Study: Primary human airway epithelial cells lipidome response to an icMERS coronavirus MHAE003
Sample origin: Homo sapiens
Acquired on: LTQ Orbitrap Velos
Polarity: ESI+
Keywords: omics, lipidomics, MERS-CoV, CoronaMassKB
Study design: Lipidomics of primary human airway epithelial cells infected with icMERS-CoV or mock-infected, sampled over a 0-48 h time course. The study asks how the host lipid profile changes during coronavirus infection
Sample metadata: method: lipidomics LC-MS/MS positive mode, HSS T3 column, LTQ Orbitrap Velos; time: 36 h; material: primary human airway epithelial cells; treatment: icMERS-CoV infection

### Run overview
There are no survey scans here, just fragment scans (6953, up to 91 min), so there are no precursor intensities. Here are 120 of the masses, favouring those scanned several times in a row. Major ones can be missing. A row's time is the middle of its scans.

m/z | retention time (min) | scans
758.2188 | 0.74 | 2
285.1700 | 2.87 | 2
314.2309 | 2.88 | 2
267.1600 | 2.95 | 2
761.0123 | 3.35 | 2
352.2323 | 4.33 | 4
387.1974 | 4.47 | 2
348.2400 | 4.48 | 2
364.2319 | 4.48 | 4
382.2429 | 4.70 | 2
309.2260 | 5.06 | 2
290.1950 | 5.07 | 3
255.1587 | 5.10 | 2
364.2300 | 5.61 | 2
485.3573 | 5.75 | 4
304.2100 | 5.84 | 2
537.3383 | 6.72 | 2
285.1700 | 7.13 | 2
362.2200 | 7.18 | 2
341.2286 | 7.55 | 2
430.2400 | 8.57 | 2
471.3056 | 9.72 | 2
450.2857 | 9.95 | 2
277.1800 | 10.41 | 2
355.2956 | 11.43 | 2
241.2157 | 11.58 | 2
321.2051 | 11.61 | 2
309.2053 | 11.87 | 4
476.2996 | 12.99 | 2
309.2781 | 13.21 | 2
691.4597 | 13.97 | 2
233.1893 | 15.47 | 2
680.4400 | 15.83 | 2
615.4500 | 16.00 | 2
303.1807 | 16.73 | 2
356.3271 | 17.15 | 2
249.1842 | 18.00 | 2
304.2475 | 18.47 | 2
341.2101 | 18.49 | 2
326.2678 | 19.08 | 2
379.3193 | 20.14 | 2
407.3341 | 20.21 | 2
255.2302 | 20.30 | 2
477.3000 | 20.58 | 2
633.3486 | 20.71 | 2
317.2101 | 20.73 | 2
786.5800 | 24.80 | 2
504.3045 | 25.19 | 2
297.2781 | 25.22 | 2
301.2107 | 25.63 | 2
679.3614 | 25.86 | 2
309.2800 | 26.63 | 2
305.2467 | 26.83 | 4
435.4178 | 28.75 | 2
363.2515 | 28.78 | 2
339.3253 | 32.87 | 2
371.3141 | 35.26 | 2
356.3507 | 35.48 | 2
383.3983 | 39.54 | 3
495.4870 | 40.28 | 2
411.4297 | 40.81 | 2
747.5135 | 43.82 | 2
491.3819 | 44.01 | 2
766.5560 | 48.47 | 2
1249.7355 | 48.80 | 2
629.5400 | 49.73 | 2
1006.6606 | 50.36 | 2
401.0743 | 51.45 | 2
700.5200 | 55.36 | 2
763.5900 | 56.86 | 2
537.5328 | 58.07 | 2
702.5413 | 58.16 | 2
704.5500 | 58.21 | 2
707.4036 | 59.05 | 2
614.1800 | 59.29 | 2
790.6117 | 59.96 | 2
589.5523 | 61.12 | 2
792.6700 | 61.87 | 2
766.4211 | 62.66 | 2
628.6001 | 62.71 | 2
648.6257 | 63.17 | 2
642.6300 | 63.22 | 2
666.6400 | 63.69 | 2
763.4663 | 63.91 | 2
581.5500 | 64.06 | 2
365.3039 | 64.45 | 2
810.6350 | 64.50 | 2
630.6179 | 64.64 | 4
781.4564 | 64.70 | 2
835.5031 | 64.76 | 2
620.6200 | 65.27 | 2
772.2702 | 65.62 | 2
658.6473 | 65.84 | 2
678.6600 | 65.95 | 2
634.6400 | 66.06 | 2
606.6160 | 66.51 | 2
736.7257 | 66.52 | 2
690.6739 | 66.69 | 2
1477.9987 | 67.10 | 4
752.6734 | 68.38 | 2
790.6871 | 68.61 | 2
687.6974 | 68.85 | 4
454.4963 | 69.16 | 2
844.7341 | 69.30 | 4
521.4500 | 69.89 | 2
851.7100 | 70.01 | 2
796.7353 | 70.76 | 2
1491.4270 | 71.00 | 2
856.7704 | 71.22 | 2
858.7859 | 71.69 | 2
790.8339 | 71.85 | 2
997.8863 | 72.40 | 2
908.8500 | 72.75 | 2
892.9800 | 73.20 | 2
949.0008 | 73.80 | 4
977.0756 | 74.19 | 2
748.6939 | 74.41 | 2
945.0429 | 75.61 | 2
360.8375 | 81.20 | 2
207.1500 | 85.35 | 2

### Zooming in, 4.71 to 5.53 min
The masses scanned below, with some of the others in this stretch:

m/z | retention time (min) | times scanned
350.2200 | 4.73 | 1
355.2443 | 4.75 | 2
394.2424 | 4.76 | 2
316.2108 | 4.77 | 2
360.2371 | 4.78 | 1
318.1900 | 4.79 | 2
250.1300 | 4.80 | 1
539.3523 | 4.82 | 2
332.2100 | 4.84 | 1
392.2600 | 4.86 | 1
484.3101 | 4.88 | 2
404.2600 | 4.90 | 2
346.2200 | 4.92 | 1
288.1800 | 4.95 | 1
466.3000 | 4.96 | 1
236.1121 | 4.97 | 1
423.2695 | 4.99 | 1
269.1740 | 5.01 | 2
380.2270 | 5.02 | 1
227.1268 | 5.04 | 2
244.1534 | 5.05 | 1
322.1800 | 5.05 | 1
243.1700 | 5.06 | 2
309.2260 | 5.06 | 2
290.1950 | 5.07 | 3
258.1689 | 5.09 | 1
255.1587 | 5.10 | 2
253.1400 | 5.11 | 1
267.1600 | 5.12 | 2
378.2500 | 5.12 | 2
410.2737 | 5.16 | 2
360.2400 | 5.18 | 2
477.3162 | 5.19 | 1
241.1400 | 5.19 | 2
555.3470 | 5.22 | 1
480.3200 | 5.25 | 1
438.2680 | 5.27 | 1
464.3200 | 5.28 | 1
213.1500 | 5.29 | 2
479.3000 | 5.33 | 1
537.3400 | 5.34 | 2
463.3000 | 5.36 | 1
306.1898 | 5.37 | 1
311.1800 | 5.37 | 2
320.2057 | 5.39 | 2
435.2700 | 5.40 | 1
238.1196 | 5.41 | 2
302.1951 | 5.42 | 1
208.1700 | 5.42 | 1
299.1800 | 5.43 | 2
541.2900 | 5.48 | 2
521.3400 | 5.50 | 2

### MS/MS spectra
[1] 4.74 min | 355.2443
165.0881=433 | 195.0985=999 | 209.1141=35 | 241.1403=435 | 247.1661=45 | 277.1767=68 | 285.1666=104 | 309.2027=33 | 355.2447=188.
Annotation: Tentative formulas, best first: C18H36NaO5+ 0.17. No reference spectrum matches.

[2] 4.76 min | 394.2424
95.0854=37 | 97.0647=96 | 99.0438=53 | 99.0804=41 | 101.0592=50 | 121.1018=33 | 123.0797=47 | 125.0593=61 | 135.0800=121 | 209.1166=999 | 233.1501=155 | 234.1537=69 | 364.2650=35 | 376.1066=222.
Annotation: Fragments with one fitting formula: 135.0800 C9H11O+, 125.0593 C7H9O2+, 99.0438 C5H7O2+, 97.0647 C6H9O+. Tentative formulas, best first: C18H36NO8+ 0.25. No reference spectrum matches.

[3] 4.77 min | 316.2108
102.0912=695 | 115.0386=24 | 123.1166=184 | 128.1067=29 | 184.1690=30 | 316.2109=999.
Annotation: C16H30NO5+; most likely C16H29NO5 as [M+H]+. No structure assigned. Confidence 0.90. Likely class: Fatty Acyls.
Possible structures for C16H29NO5 [M+H]+ (probability): COC(=O)CCC(=O)OCCN1C(C)(C)CC(O)CC1(C)C, p=11%; CC1(C)CC(OC(=O)CCCC(=O)O)CC(C)(C)N1CCO (in silico), p=3%; COC(=O)CCC(=O)OC1CC(C)(C)N(CCO)C(C)(C)C1 (in silico), p=3%; not listed, p=83%
Fragment ions: 102.0912 C5H12NO+; 123.1166 C9H15+ (C7H15NO5 lost); 128.1067 C7H14NO+ (C9H16O4 lost); 184.1690 C11H22NO+ (C5H8O4 lost); 316.2109 C16H30NO5+ precursor

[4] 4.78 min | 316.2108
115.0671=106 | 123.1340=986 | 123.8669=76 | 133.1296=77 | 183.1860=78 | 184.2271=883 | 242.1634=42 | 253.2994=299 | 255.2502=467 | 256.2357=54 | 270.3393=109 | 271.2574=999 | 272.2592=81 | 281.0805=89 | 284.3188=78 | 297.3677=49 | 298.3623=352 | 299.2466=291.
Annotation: Composition C16H30NO5+; not identified further. A better scan would help confirm this. Some main peaks are unassigned, so the spectrum may be mixed.

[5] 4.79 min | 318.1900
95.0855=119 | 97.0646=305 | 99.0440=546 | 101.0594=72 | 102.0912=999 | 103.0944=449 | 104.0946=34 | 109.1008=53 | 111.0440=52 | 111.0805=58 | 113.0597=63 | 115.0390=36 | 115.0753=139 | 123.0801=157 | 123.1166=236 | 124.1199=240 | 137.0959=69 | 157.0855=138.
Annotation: Tentative composition C15H28NO6+. Confidence 0.50.
Fragment ions: 95.0855 C7H11+; 97.0646 C6H9O+; 99.0440 C5H7O2+; 101.0594 C5H9O2+; 109.1008 C8H13+; 111.0440 C6H7O2+; 111.0805 C7H11O+; 113.0597 C6H9O2+; 115.0753 C6H11O2+; 123.0801 C8H11O+ (C7H17NO5 lost); 123.1166 C9H15+ (C6H13NO6 lost); 137.0959 C9H13O+ (C6H15NO5 lost); 157.0855 C8H13O3+ (C7H15NO3 lost)

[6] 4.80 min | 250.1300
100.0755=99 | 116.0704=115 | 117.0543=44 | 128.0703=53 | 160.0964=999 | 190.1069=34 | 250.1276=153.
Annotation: Fragments with one fitting formula: 160.0964 C7H14NO3+, 128.0703 C6H10NO2+, 116.0704 C5H10NO2+, 100.0755 C5H10NO+. No confident formula. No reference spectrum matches.

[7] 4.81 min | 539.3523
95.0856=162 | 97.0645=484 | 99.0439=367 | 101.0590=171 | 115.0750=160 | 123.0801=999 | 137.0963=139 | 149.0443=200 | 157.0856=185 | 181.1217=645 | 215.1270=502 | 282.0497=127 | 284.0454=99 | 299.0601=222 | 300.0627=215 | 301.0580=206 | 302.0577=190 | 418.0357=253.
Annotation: Fragments with one fitting formula: 157.0856 C8H13O3+, 137.0963 C9H13O+, 123.0801 C8H11O+, 115.0750 C6H11O2+, 99.0439 C5H7O2+, 97.0645 C6H9O+, 95.0856 C7H11+. No confident formula. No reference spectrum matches.

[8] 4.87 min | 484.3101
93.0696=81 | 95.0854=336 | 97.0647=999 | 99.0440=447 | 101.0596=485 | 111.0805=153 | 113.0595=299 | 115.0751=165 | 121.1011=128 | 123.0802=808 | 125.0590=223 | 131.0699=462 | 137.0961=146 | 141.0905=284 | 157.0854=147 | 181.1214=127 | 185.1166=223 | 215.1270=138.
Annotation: C22H46NO10+; most likely C22H42O10 as [M+NH4]+. No structure assigned. Confidence 0.73.
Fragment ions: 93.0696 C7H9+; 95.0854 C7H11+; 97.0647 C6H9O+; 99.0440 C5H7O2+; 101.0596 C5H9O2+; 111.0805 C7H11O+; 113.0595 C6H9O2+; 115.0751 C6H11O2+; 121.1011 C9H13+; 123.0802 C8H11O+; 125.0590 C7H9O2+; 131.0699 C6H11O3+; 137.0961 C9H13O+; 141.0905 C8H13O2+; 157.0854 C8H13O3+; 181.1214 C11H17O2+; 185.1166 C10H17O3+; 215.1270 C11H19O4+

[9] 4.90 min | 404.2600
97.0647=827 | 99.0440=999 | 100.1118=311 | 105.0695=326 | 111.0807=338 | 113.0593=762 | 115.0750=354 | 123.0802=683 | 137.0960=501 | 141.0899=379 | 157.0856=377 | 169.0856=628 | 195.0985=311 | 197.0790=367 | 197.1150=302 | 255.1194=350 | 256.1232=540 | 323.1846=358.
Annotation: Fragments with one fitting formula: 157.0856 C8H13O3+, 137.0960 C9H13O+, 123.0802 C8H11O+, 115.0750 C6H11O2+, 113.0593 C6H9O2+, 111.0807 C7H11O+, 105.0695 C8H9+, 100.1118 C6H14N+, 99.0440 C5H7O2+, 97.0647 C6H9O+. Tentative formulas, best first: C18H39NNaO7+ 0.09. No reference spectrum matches.

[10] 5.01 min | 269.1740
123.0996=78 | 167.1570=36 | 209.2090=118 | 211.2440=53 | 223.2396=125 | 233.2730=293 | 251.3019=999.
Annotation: Composition C15H25O4+; not identified further. A better scan would help confirm this. Some main peaks are unassigned, so the spectrum may be mixed.

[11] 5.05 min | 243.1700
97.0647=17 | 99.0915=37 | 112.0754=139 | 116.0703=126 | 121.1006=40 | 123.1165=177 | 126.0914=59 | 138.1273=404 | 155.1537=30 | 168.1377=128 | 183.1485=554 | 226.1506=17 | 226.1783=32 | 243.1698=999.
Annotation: C12H23N2O3+; most likely C12H22N2O3 as [M+H]+. No structure assigned. Confidence 0.87.
Fragment ions: 99.0915 C5H11N2+ (C7H12O3 lost); 112.0754 C6H10NO+ (C6H13NO2 lost); 116.0703 C5H10NO2+ (C7H13NO lost); 121.1006 C9H13+ (C3H10N2O3 lost); 123.1165 C9H15+ (C3H8N2O3 lost); 126.0914 C7H12NO+ (C5H11NO2 lost); 138.1273 C9H16N+ (C3H7NO3 lost); 155.1537 C9H19N2+ (C3H4O3 lost); 168.1377 C10H18NO+ (C2H5NO2 lost); 183.1485 C10H19N2O+ (C2H4O2 lost); 243.1698 C12H23N2O3+ precursor

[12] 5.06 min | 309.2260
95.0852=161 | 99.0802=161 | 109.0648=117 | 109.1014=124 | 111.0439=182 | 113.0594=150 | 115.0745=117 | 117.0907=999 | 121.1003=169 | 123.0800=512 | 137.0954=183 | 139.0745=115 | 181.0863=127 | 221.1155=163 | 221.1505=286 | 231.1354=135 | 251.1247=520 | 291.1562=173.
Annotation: Tentative composition C15H33O6+. Confidence 0.59.
Possible structures for C15H32O6 [M+H]+ (probability): PPG (5), CC(O)COC(C)COC(C)COC(C)COC(C)CO, p=23%; 1,2,3-Tris((1-ethoxy)ethoxy)propane, CCOC(C)OCC(COC(C)OCC)OC(C)OCC, p=8%; not listed, p=69%
Fragment ions: 95.0852 C7H11+; 99.0802 C6H11O+; 109.0648 C7H9O+; 109.1014 C8H13+; 111.0439 C6H7O2+; 113.0594 C6H9O2+; 115.0745 C6H11O2+; 117.0907 C6H13O2+ (C9H20O4 lost); 121.1003 C9H13+; 123.0800 C8H11O+; 137.0954 C9H13O+; 139.0745 C8H11O2+

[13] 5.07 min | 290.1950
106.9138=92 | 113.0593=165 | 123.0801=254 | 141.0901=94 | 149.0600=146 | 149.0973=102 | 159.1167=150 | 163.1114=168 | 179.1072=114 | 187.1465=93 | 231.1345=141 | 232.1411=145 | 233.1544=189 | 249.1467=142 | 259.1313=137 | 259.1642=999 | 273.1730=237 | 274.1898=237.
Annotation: Fragments with one fitting formula: 159.1167 C12H15+, 113.0593 C6H9O2+. No confident formula. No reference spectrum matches.

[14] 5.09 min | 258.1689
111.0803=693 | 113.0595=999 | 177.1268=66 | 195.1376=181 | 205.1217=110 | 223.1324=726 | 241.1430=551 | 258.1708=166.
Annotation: Composition C13H24NO4+; not identified further. Confidence 1.00. Likely class: Lactones.
Fragment ions: 111.0803 C7H11O+ (C6H13NO3 lost); 113.0595 C6H9O2+ (C7H15NO2 lost); 177.1268 C12H17O+; 195.1376 C12H19O2+ (CH5NO2 lost); 205.1217 C13H17O2+ (2 H2O + NH3 lost); 223.1324 C13H19O3+ (H2O + NH3 lost); 241.1430 C13H21O4+ (NH3 lost); 258.1708 C13H24NO4+ precursor

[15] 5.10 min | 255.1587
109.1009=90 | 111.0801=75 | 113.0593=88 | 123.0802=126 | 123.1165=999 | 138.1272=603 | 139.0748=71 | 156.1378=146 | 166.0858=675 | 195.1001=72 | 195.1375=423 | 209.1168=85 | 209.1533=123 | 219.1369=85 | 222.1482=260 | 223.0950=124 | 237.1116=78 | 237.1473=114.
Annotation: Tentative composition C14H23O4+.

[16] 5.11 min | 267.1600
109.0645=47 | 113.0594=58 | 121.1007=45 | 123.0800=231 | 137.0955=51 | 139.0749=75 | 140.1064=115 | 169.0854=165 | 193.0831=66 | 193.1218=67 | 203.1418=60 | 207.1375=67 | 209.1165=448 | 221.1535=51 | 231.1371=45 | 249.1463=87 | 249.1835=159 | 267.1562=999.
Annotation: Fragments with one fitting formula: 123.0800 C8H11O+, 121.1007 C9H13+, 113.0594 C6H9O2+, 109.0645 C7H9O+. No confident formula. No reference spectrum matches.

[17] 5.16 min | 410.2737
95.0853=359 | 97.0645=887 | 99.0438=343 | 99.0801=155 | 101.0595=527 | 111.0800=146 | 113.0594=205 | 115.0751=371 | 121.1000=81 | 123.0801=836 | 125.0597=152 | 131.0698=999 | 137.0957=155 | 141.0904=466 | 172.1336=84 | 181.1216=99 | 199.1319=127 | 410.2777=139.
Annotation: C19H40NO8+; most likely C19H36O8 as [M+NH4]+. No structure assigned. Confidence 0.89.
Fragment ions: 95.0853 C7H11+; 97.0645 C6H9O+; 99.0438 C5H7O2+; 99.0801 C6H11O+; 101.0595 C5H9O2+; 111.0800 C7H11O+; 113.0594 C6H9O2+; 115.0751 C6H11O2+; 121.1000 C9H13+; 123.0801 C8H11O+; 125.0597 C7H9O2+; 131.0698 C6H11O3+; 137.0957 C9H13O+; 141.0904 C8H13O2+; 172.1336 C9H18NO2+; 181.1216 C11H17O2+; 199.1319 C11H19O3+; 410.2777 C19H40NO8+ precursor

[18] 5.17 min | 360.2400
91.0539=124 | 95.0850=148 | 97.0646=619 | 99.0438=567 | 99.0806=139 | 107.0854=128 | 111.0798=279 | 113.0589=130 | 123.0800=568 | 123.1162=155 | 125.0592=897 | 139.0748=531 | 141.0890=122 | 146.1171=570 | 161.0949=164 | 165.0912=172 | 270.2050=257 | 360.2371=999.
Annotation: Fragments with one fitting formula: 146.1171 C7H16NO2+, 125.0592 C7H9O2+, 123.1162 C9H15+, 107.0854 C8H11+, 99.0806 C6H11O+, 99.0438 C5H7O2+, 97.0646 C6H9O+, 95.0850 C7H11+, 91.0539 C7H7+. No confident formula. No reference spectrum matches.

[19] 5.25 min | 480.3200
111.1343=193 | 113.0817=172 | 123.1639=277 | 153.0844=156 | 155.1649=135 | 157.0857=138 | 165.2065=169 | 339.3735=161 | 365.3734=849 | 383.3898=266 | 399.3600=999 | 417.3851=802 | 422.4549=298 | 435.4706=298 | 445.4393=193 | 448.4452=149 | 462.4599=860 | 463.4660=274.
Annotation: Fragments with one fitting formula: 157.0857 C8H13O3+, 113.0817 C4H9N4+. No confident formula. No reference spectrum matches.

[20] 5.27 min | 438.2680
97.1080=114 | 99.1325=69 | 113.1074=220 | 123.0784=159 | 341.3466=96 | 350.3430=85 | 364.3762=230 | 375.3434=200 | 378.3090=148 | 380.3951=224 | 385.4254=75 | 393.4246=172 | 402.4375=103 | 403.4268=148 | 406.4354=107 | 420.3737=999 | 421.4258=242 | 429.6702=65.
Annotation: Tentative composition C20H40NO9+. A better scan would help confirm this. Some main peaks are unassigned, so the spectrum may be mixed.

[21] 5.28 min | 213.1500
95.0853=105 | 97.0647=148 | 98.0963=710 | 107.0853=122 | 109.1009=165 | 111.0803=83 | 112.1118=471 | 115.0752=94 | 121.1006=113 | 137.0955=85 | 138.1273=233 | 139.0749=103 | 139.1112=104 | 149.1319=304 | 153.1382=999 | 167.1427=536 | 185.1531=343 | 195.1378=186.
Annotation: Fragments with one fitting formula: 167.1427 C11H19O+, 149.1319 C11H17+, 139.1112 C9H15O+, 138.1273 C9H16N+, 115.0752 C6H11O2+, 111.0803 C7H11O+, 109.1009 C8H13+, 107.0853 C8H11+, 97.0647 C6H9O+, 95.0853 C7H11+. No confident formula. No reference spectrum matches.

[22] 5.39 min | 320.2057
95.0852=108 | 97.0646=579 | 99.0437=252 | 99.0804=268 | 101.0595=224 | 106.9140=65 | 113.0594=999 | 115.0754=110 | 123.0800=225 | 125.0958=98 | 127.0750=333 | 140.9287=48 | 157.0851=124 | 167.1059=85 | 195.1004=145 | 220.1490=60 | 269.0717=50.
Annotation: C15H30NO6+; most likely C15H26O6 as [M+NH4]+. No structure assigned. Confidence 0.74.
Fragment ions: 95.0852 C7H11+; 97.0646 C6H9O+; 99.0437 C5H7O2+; 99.0804 C6H11O+; 101.0595 C5H9O2+; 113.0594 C6H9O2+; 115.0754 C6H11O2+; 123.0800 C8H11O+; 125.0958 C8H13O+ (C7H17NO5 lost); 127.0750 C7H11O2+ (C8H19NO4 lost); 157.0851 C8H13O3+ (C7H17NO3 lost); 167.1059 C10H15O2+

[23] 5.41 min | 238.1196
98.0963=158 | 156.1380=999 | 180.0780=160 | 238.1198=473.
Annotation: Fragments with one fitting formula: 156.1380 C9H18NO+, 98.0963 C6H12N+. Tentative formulas, best first: C9H21NO4P+ 0.25. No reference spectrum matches.

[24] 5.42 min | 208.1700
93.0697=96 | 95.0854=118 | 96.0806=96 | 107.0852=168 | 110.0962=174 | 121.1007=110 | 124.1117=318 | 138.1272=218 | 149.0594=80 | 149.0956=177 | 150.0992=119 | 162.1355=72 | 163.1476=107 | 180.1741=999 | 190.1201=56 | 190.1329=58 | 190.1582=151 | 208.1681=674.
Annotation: Composition C13H22NO+; not identified further. Confidence 0.93.
Fragment ions: 93.0697 C7H9+ (C6H13NO lost); 95.0854 C7H11+ (C6H11NO lost); 96.0806 C6H10N+ (C7H12O lost); 107.0852 C8H11+ (C5H11NO lost); 110.0962 C7H12N+ (C6H10O lost); 121.1007 C9H13+ (C4H9NO lost); 124.1117 C8H14N+ (C5H8O lost); 138.1272 C9H16N+ (C4H6O lost); 149.0956 C10H13O+ (C3H9N lost); 163.1476 C12H19+ (CH3NO lost); 180.1741 C12H22N+ (CO lost); 190.1582 C13H20N+ (H2O lost); 208.1681 C13H22NO+ precursor

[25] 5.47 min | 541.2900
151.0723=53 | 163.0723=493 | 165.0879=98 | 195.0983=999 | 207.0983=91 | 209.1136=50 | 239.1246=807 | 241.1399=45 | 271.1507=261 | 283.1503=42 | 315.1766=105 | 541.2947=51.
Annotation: Tentative formulas, best first: C33H42NaO5+ 0.10. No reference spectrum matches.

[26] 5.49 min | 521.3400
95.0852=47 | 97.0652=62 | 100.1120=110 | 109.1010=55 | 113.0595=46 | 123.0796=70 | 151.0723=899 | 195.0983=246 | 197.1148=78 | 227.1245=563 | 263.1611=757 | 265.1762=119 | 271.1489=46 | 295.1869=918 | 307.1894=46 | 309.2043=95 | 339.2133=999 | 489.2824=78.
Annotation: Fragments with one fitting formula: 109.1010 C8H13+, 100.1120 C6H14N+, 97.0652 C6H9O+. No confident formula. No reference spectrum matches.

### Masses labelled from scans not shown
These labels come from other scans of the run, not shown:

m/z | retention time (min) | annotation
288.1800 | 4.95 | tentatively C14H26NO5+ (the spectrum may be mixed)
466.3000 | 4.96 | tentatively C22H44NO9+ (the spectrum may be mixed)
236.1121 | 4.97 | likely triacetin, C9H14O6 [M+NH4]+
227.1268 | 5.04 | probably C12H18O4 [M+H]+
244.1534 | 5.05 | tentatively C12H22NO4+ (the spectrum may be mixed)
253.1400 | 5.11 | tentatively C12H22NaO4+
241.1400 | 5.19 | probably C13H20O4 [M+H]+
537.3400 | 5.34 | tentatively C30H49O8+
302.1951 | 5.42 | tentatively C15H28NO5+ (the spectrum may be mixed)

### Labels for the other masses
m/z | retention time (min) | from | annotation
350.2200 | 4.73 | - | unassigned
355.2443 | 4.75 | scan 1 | unassigned
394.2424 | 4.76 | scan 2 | unassigned
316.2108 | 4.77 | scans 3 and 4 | probably C16H29NO5 [M+H]+
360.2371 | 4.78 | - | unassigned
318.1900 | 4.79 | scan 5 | tentatively C15H28NO6+
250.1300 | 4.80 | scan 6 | unassigned
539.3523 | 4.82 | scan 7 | unassigned
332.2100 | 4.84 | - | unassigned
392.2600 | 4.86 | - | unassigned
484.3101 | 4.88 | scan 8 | probably C22H42O10 [M+NH4]+
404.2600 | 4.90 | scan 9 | unassigned
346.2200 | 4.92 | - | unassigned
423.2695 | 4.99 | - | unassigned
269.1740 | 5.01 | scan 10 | probably C15H25O4+ (the spectrum may be mixed)
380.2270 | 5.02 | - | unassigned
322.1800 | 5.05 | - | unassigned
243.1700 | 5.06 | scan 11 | probably C12H22N2O3 [M+H]+
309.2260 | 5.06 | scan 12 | tentatively C15H33O6+
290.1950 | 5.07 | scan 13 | unassigned
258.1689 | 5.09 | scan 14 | C13H24NO4+
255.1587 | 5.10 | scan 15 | tentatively C14H23O4+
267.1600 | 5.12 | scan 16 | unassigned
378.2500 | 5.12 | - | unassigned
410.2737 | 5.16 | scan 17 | probably C19H36O8 [M+NH4]+
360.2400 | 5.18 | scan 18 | unassigned
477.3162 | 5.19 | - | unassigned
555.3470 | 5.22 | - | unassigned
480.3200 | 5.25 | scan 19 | unassigned
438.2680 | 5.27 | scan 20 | tentatively C20H40NO9+ (the spectrum may be mixed)
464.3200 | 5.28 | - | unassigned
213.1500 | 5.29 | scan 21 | unassigned
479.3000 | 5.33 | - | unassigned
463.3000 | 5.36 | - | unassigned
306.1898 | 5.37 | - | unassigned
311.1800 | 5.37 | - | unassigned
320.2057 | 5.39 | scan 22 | probably C15H26O6 [M+NH4]+
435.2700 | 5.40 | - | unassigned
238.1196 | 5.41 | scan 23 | unassigned
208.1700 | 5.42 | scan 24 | C13H22NO+
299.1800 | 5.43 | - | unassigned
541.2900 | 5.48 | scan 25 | unassigned
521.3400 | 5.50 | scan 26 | unassigned